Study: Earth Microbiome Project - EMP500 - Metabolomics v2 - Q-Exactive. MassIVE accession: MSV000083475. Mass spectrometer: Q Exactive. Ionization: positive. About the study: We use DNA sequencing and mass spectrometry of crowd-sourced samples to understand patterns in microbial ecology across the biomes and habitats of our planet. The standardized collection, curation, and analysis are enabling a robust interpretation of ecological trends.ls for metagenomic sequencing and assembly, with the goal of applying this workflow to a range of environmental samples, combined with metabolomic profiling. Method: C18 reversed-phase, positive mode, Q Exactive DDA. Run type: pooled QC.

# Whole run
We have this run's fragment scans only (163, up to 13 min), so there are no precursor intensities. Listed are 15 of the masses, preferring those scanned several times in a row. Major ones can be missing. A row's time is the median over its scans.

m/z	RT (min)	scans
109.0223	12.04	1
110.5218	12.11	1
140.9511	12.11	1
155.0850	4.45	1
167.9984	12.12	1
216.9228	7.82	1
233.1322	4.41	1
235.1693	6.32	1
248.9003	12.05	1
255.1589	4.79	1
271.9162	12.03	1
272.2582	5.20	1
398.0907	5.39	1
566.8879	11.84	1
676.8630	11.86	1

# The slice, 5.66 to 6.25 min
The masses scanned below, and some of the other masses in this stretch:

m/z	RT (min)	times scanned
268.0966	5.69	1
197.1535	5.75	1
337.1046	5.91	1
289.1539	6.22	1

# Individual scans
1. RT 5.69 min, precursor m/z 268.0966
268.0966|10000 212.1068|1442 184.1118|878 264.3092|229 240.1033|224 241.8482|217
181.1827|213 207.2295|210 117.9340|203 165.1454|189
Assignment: Ion formula C16H14NO3+; adduct and structure open. A better scan would help confirm this. Confidence 0.97.
Fragment ions: 184.1118 C13H14N+ (C3O3 lost) | 212.1068 C14H14NO+ (C2O2 lost) | 268.0966 C16H14NO3+ precursor

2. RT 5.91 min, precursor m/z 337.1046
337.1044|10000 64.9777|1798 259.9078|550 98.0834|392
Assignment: Tentative composition C18H18NaO5+. A better scan would help confirm this.

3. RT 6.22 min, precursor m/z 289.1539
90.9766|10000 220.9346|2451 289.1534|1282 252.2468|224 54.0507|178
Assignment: Tentative composition C12H27NaO4P+. A better scan would help confirm this. Much of the strong signal is not assigned to this ion.

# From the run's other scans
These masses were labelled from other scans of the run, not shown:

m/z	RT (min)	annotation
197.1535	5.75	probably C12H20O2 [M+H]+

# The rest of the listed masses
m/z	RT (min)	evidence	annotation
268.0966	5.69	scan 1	probably C16H14NO3+
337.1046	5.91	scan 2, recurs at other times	tentatively C18H18NaO5+ (perhaps background, or a peak's tail)
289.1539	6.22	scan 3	tentatively C12H27NaO4P+ (the spectrum may be mixed)